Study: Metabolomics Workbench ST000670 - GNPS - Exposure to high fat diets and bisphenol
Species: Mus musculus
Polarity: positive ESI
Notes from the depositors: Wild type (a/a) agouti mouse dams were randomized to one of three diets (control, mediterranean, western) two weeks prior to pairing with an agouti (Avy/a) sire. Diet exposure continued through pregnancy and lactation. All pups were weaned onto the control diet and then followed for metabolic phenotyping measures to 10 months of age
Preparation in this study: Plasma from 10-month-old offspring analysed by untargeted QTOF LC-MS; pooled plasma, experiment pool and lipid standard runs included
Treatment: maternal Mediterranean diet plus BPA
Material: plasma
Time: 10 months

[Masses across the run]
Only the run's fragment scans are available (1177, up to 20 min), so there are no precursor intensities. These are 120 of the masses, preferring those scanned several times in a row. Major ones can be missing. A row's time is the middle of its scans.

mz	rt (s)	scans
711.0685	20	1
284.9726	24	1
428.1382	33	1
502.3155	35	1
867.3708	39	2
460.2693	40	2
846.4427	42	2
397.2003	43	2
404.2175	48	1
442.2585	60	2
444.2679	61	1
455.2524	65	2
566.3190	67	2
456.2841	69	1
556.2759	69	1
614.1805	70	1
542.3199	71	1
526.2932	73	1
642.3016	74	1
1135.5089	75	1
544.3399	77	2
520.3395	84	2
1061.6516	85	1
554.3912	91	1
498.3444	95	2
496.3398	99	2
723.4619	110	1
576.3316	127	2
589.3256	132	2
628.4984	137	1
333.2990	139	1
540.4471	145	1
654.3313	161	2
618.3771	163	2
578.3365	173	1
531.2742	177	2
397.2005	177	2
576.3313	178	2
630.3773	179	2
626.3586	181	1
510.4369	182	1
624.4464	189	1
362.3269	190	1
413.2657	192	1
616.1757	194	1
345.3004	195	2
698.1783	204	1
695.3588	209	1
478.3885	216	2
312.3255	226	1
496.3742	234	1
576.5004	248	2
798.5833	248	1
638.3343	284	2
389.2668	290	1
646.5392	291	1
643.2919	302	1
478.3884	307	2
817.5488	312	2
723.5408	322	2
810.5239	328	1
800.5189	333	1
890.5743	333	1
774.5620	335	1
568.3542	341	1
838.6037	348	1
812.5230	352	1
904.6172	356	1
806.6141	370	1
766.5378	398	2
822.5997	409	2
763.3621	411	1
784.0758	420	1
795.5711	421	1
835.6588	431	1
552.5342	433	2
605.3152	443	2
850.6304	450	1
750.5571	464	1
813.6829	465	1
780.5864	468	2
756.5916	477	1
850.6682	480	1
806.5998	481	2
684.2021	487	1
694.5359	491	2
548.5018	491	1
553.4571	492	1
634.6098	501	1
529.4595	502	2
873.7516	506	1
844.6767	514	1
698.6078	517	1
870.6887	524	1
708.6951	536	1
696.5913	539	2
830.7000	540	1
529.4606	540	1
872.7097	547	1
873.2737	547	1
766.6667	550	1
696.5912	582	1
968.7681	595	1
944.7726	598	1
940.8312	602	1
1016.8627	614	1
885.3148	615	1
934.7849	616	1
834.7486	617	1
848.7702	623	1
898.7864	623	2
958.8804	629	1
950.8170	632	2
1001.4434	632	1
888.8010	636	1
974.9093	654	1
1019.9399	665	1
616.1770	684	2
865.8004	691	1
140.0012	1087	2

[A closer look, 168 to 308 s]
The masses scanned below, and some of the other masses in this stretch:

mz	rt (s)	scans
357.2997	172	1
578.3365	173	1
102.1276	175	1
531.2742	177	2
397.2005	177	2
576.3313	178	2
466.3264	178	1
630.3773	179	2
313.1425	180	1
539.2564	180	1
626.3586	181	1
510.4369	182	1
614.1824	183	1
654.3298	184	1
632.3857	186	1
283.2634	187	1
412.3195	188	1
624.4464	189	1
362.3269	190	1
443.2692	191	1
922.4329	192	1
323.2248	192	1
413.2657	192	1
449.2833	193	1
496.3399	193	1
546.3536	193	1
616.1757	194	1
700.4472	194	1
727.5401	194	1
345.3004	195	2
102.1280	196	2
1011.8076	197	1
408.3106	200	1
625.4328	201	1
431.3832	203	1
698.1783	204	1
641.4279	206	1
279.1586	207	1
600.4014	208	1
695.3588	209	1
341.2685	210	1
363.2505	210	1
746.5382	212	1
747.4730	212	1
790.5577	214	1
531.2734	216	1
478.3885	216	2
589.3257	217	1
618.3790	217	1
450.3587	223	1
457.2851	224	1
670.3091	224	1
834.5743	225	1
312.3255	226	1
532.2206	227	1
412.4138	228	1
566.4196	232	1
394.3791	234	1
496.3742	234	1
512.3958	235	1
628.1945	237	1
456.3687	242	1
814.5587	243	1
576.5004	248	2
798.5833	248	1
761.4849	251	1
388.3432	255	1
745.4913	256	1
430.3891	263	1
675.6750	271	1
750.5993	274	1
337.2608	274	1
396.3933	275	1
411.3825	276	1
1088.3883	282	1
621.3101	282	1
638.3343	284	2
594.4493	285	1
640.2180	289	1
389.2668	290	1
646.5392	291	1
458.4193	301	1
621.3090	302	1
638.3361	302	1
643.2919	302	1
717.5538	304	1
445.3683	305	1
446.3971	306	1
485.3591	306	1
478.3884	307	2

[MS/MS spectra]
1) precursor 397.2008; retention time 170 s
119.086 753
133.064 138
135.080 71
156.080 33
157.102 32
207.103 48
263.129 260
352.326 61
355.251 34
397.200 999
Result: Composition C24H29O5+; not identified further. Confidence 0.94.
Fragment ions: 119.086 C9H11+; 133.064 C9H9O+; 135.080 C9H11O+; 157.102 C12H13+; 207.103 C12H15O3+; 263.129 C15H19O4+; 397.200 C24H29O5+ (precursor)
Structure candidates for C24H30O6 [M+H-H2O]+, most likely first: Dimethyldibenzylidene sorbitol, Cc1ccc(C2OC3COC(c4ccc(C)c(C)c4)OC3C(C(O)CO)O2)cc1C 0.21; Cc1ccc(C)c(C2OC3COC(c4cc(C)ccc4C)OC3C(C(O)CO)O2)c1 0.04; other 0.75

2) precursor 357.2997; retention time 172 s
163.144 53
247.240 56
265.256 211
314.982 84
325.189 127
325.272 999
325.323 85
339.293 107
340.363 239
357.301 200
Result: Composition C21H41O4+; not identified further. Confidence 0.94.
Fragment ions: 325.272 C20H37O3+ (CH4O lost); 357.301 C21H41O4+ (precursor)

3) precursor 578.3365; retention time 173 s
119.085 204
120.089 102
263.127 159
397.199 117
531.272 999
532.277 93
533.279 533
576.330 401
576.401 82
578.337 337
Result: Mass differences fit C2H7N to 533.279. Low-mass fragments fit 119.085 C9H11+.

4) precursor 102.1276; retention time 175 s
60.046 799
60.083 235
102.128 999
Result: Best ion formula, uncertain: C6H16N+.

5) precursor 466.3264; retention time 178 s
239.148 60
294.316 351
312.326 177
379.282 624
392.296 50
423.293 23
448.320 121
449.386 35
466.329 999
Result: Best ion formula, uncertain: C23H49NO6P+. This scan alone may not settle the call. Confidence 0.64.
Fragment ions: 294.316 C20H40N+; 312.326 C20H42NO+; 448.320 C23H47NO5P+ (H2O lost); 466.329 C23H49NO6P+ (precursor)

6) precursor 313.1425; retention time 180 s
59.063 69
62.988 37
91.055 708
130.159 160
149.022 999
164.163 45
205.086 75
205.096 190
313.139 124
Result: Best ion formula, uncertain: C19H21O4+. This scan alone may not settle the call.

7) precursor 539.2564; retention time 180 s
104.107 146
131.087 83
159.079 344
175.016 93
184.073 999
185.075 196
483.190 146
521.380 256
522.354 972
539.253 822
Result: Low-mass fragments fit 131.087 C10H11+, 104.107 C5H14NO+.

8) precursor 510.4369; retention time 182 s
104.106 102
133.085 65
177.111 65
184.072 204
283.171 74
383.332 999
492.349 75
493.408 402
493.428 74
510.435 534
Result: Best ion formula, uncertain: C27H60NO7+. This spectrum alone may not be enough to confirm it.

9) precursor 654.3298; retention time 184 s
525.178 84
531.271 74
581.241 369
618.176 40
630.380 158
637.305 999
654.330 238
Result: Tentatively CC(C)(C)c1ccc(OP2(=O)OCC3(CO2)COP(=O)(Oc2ccc(C(C)(C)C)cc2C(C)(C)C)OC3)c(C(C)(C)C)c1 (C33H50O8P2, [M+NH4]+). Confidence 0.61.
Fragment ions: 525.178 C25H35O8P2+; 581.241 C29H43O8P2+ (C4H11N lost); 637.305 C33H51O8P2+ (NH3 lost); 654.330 C33H54NO8P2+ (precursor)
Structure candidates for C33H50O8P2 [M+NH4]+, most likely first: CC(C)(C)c1ccc(OP2(=O)OCC3(CO2)COP(=O)(Oc2ccc(C(C)(C)C)cc2C(C)(C)C)OC3)c(C(C)(C)C)c1 0.61; other 0.39

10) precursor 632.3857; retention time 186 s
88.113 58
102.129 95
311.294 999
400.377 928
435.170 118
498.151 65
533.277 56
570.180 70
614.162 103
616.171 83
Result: Formula candidates: C28H58NO14+ 0.17.

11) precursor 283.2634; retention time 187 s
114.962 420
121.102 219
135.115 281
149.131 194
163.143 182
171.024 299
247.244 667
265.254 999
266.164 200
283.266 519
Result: Composition C18H35O2+; not identified further.

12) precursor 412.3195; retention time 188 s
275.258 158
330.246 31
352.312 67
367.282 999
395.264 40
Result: Formula candidates: C22H42N3O4+ 0.28.

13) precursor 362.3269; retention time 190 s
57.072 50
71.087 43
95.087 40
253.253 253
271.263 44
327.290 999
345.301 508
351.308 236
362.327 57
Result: Likely the lipid MG 17:0 (C20H40O4, [M+NH4]+). Confidence 0.83.
Fragment ions: 253.253 C17H33O+; 271.263 C17H35O2+ (C3H9NO2 lost); 327.290 C20H39O3+ (H2O + NH3 lost); 345.301 C20H41O4+ (NH3 lost); 362.327 C20H44NO4+ (precursor)

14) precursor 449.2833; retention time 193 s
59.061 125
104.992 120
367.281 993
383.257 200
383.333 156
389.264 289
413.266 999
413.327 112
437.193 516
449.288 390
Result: Mass differences fit C2H4O2 to 389.264. Low-mass fragments fit 59.061 C2H7N2+.

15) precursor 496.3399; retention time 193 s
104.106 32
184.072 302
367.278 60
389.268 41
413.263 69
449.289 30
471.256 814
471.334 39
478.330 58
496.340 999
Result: Fragments are those of a lysophosphatidylcholine. Mass fits LPC 16:0, C24H50NO7P, as [M+H]+. The spectrum gives chain length, not branching or attachment site.
Fragment ions: 478.330 C24H49NO6P+ (H2O lost); 496.340 C24H51NO7P+ (precursor)

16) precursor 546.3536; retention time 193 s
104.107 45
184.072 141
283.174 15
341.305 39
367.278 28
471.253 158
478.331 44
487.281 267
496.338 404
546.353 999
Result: A weak lead: LPC 18:0, C26H54NO7P, [M+Na]+. Confidence 0.67.
Fragment ions: 104.107 C5H14NO+; 341.305 C21H41O3+; 478.331 C24H49NO6P+ (C2H5NaO lost); 487.281 C23H45NaO7P+ (C3H9N lost); 496.338 C24H51NO7P+ (C2H3Na lost); 546.353 C26H54NNaO7P+ (precursor)

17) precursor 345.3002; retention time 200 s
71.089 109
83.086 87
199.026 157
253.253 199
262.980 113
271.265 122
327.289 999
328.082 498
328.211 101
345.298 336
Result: Appears at about the same time as scan 13, and the two masses fit one molecule, C20H40O4, as [M+NH4]+ there and [M+H]+ here. So this ion is probably C20H41O4+.
Fragment ions: 83.086 C6H11+; 253.253 C17H33O+ (C3H8O3 lost); 271.265 C17H35O2+ (C3H6O2 lost); 327.289 C20H39O3+ (H2O lost); 345.298 C20H41O4+ (precursor)

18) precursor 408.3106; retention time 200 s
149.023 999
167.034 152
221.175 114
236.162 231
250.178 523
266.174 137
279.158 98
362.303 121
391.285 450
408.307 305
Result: Likely formula C24H38O4 ([M+NH4]+, ion C24H42NO4+). Confidence 0.84. Class: Benzene and substituted derivatives.
Fragment ions: 149.023 C8H5O3+; 167.034 C8H7O4+; 221.175 C11H25O4+; 266.174 C15H24NO3+; 279.158 C16H23O4+; 362.303 C23H40NO2+ (CH2O2 lost); 391.285 C24H39O4+ (NH3 lost); 408.307 C24H42NO4+ (precursor)

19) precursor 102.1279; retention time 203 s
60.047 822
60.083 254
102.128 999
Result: Best ion formula, uncertain: C6H16N+.

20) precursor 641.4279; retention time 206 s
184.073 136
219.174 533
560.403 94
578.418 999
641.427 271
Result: Best ion formula, uncertain: C32H63N2NaO7P+. Another ion of the same compound would help confirm this. Confidence 0.84.
Fragment ions: 219.174 C15H23O+; 560.403 C28H60NNaO6P+ (C4H3NO lost); 641.427 C32H63N2NaO7P+ (precursor)

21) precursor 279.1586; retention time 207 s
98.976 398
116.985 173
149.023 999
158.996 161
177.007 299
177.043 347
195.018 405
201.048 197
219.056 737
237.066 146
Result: Composition C16H23O4+; not identified further. Possibly formed in the source. Some main peaks are unassigned, so the spectrum may be mixed.

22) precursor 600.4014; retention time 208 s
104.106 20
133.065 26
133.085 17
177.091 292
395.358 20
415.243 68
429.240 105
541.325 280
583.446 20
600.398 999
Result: Lipid LPC 22:1 (C30H60NO7P, [M+Na]+); chains and positions are not fixed. Confidence 0.90.
Fragment ions: 133.065 C9H9O+; 177.091 C11H13O2+; 429.240 C20H39NaO6P+; 541.325 C27H51NaO7P+ (C3H9N lost); 600.398 C30H60NNaO7P+ (precursor)

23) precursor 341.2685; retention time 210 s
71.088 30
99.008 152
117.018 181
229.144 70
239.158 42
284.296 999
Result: Likely formula C20H36O4 ([M+H]+, ion C20H37O4+). Some main peaks are unassigned, so the spectrum may be mixed.

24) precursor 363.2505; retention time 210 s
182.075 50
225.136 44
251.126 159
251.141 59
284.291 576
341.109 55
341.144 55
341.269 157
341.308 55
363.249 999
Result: Elutes with scan 23, and the two masses fit one molecule, C20H36O4, as [M+H]+ there and [M+Na]+ here. So this ion is probably C20H36NaO4+.

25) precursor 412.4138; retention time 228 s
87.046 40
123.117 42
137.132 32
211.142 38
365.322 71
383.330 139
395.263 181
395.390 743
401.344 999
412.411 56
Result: Best ion formula, uncertain: C26H54NO2+. Some main peaks are unassigned, so the spectrum may be mixed.

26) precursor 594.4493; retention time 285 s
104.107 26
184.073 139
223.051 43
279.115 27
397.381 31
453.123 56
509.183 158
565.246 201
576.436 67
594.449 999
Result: [M+H]+ of LPC 23:0, C31H64NO7P (rule-based lipid annotation).
Fragment ions: 104.107 C5H14NO+; 184.073 C5H15NO4P+; 223.051 C11H12O3P+; 397.381 C29H49+; 576.436 C31H63NO6P+ (H2O lost); 594.449 C31H65NO7P+ (precursor)

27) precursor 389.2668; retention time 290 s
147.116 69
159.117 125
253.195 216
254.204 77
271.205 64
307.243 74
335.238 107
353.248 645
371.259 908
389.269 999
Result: Composition C24H37O4+; not identified further. Confidence 1.00. Class: Steroids and steroid derivatives.
Fragment ions: 147.116 C11H15+; 159.117 C12H15+; 253.195 C19H25+; 271.205 C19H27O+; 307.243 C23H31+; 335.238 C24H31O+ (3 H2O lost); 353.248 C24H33O2+ (2 H2O lost); 371.259 C24H35O3+ (H2O lost); 389.269 C24H37O4+ (precursor)

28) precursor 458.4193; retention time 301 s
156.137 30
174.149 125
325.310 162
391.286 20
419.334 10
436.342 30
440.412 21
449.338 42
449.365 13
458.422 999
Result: Likely formula C27H55NO4 ([M+H]+, ion C27H56NO4+). Confidence 0.92. Class: Fatty Acyls.
Fragment ions: 156.137 C9H18NO+; 174.149 C9H20NO2+; 325.310 C21H41O2+; 440.412 C27H54NO3+ (H2O lost); 458.422 C27H56NO4+ (precursor)
Structure candidates for C27H55NO4 [M+H]+, most likely first: CCCCCCCCCCCCCCCCCC(=O)OC(C)CN(CC(C)O)CC(C)O (in silico) 0.10; other 0.90

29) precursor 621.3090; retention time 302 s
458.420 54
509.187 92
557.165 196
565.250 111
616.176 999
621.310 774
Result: Best ion formula, uncertain: C33H51O7P2+. This scan alone may not settle the call. Some main peaks are unassigned, so the spectrum may be mixed.

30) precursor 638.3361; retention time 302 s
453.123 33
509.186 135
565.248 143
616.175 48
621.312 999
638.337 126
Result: Best ion formula, uncertain: C33H54NO7P2+. Confidence 0.59.
Fragment ions: 509.186 C25H35O7P2+; 565.248 C29H43O7P2+ (C4H11N lost); 621.312 C33H51O7P2+ (NH3 lost); 638.337 C33H54NO7P2+ (precursor)
Structure candidates for C33H50O7P2 [M+NH4]+, most likely first: CC(C)(C)c1ccc(OP2OCC3(CO2)COP(=O)(Oc2ccc(C(C)(C)C)cc2C(C)(C)C)OC3)c(C(C)(C)C)c1 0.39; other 0.61

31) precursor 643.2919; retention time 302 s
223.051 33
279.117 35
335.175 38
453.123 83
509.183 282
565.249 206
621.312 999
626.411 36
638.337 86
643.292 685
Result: Likely formula C33H50O7P2 ([M+Na]+, ion C33H50NaO7P2+).

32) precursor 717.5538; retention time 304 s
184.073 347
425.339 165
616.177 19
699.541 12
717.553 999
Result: Likely formula C39H77N2O7P ([M+H]+, ion C39H78N2O7P+). Confidence 0.72.
Fragment ions: 184.073 C5H15NO4P+; 717.553 C39H78N2O7P+ (precursor)

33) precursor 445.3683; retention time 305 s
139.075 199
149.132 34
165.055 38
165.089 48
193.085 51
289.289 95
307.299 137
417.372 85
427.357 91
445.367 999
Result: Composition C29H49O3+; not identified further. Confidence 0.98.
Fragment ions: 139.075 C8H11O2+; 149.132 C11H17+; 165.055 C9H9O3+; 193.085 C11H13O3+; 289.289 C21H37+; 307.299 C21H39O+; 417.372 C28H49O2+ (CO lost); 427.357 C29H47O2+ (H2O lost); 445.367 C29H49O3+ (precursor)

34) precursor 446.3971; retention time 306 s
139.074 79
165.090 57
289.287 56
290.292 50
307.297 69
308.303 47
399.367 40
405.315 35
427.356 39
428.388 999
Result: Best ion formula, uncertain: C29H52NO2+. This scan alone may not settle the call. Confidence 0.86.
Fragment ions: 428.388 C29H50NO+ (H2O lost)

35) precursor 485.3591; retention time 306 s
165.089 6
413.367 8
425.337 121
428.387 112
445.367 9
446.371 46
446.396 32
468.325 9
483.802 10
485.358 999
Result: Best ion formula, uncertain: C29H50NaO4+. Another ion of the same compound would help confirm this.

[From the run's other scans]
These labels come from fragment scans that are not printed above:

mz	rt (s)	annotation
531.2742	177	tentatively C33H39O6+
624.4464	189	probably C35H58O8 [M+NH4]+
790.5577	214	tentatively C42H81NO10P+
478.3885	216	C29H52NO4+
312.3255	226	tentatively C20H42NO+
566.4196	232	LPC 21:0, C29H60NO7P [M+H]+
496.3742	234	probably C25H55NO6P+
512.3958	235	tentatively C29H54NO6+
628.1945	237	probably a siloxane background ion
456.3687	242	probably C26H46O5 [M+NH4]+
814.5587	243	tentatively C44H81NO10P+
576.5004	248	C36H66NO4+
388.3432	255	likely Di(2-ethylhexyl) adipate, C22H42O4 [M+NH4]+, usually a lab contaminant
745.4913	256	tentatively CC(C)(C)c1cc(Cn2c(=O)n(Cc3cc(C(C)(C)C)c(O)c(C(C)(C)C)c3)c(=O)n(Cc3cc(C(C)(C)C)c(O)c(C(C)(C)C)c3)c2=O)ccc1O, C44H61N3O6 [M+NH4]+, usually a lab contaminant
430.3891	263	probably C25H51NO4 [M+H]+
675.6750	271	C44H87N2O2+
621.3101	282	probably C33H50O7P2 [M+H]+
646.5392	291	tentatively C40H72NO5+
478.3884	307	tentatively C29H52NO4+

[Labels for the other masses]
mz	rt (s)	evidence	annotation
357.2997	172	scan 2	C21H41O4+
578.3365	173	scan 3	unknown
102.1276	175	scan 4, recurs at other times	tentatively C6H16N+ (perhaps background, or a peak's tail)
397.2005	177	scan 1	C24H29O5+
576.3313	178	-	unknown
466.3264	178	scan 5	tentatively C23H49NO6P+
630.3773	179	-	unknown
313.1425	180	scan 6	tentatively C19H21O4+
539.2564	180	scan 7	unknown
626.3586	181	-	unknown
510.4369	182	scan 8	tentatively C27H60NO7+
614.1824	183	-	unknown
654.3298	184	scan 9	tentatively CC(C)(C)c1ccc(OP2(=O)OCC3(CO2)COP(=O)(Oc2ccc(C(C)(C)C)cc2C(C)(C)C)OC3)c(C(C)(C)C)c1, C33H50O8P2 [M+NH4]+, usually a lab contaminant
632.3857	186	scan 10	unknown
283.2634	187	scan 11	probably C18H35O2+
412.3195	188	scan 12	unknown
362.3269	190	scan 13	likely MG 17:0, C20H40O4 [M+NH4]+
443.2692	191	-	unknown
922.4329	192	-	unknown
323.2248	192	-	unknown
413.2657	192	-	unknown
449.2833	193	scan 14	unknown
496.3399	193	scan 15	LPC 16:0, C24H50NO7P [M+H]+
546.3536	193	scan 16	tentatively LPC 18:0, C26H54NO7P [M+Na]+
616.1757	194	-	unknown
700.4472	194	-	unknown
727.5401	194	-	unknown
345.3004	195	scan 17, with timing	probably [M+H]+ of the molecule that gives 362.3269 (likely MG 17:0)
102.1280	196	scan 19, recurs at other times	tentatively C6H16N+ (perhaps background, or a peak's tail)
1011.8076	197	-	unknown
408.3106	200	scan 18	probably C24H38O4 [M+NH4]+
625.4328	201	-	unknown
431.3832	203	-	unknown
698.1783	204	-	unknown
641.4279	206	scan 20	tentatively C32H63N2NaO7P+
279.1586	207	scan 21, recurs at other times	probably C16H23O4+ (the spectrum may be mixed) (perhaps background, or a peak's tail)
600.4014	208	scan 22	LPC 22:1, C30H60NO7P [M+Na]+
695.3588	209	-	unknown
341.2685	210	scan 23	probably C20H36O4 [M+H]+ (the spectrum may be mixed)
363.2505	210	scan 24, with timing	probably [M+Na]+ of the molecule that gives 341.2685 (C20H36O4)
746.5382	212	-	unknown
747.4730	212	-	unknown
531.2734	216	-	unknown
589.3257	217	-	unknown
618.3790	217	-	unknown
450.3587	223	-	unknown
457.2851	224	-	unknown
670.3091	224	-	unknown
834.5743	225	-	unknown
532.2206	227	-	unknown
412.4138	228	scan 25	tentatively C26H54NO2+ (the spectrum may be mixed)
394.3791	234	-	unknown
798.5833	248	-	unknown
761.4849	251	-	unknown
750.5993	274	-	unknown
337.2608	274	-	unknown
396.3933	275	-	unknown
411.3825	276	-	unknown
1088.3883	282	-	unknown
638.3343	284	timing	probably [M+NH4]+ of the molecule that gives 621.3101 (C33H50O7P2)
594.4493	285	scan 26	LPC 23:0, C31H64NO7P [M+H]+
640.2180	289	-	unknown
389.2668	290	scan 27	C24H37O4+
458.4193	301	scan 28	probably C27H55NO4 [M+H]+
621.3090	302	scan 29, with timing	probably [M+H]+ of the molecule that gives 643.2919 (C33H50O7P2)
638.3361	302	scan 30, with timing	probably [M+NH4]+ of the molecule that gives 643.2919 (C33H50O7P2)
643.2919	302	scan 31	probably C33H50O7P2 [M+Na]+
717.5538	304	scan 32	probably C39H77N2O7P [M+H]+
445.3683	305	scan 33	C29H49O3+
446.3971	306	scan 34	tentatively C29H52NO2+
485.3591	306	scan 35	tentatively C29H50NaO4+

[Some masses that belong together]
- At 190 s, 2 masses probably come from one molecule, likely MG 17:0 (C20H40O4): 362.3269 [M+NH4]+ and 345.3004 [M+H]+.
- At 210 s, 2 masses probably come from one molecule, C20H36O4: 341.2685 [M+H]+ and 363.2505 [M+Na]+.
- At 282 s, 2 masses probably come from one molecule, C33H50O7P2: 621.3101 [M+H]+ and 638.3343 [M+NH4]+.
- At 302 s, 3 masses probably come from one molecule, C33H50O7P2: 643.2919 [M+Na]+, 621.3090 [M+H]+ and 638.3361 [M+NH4]+.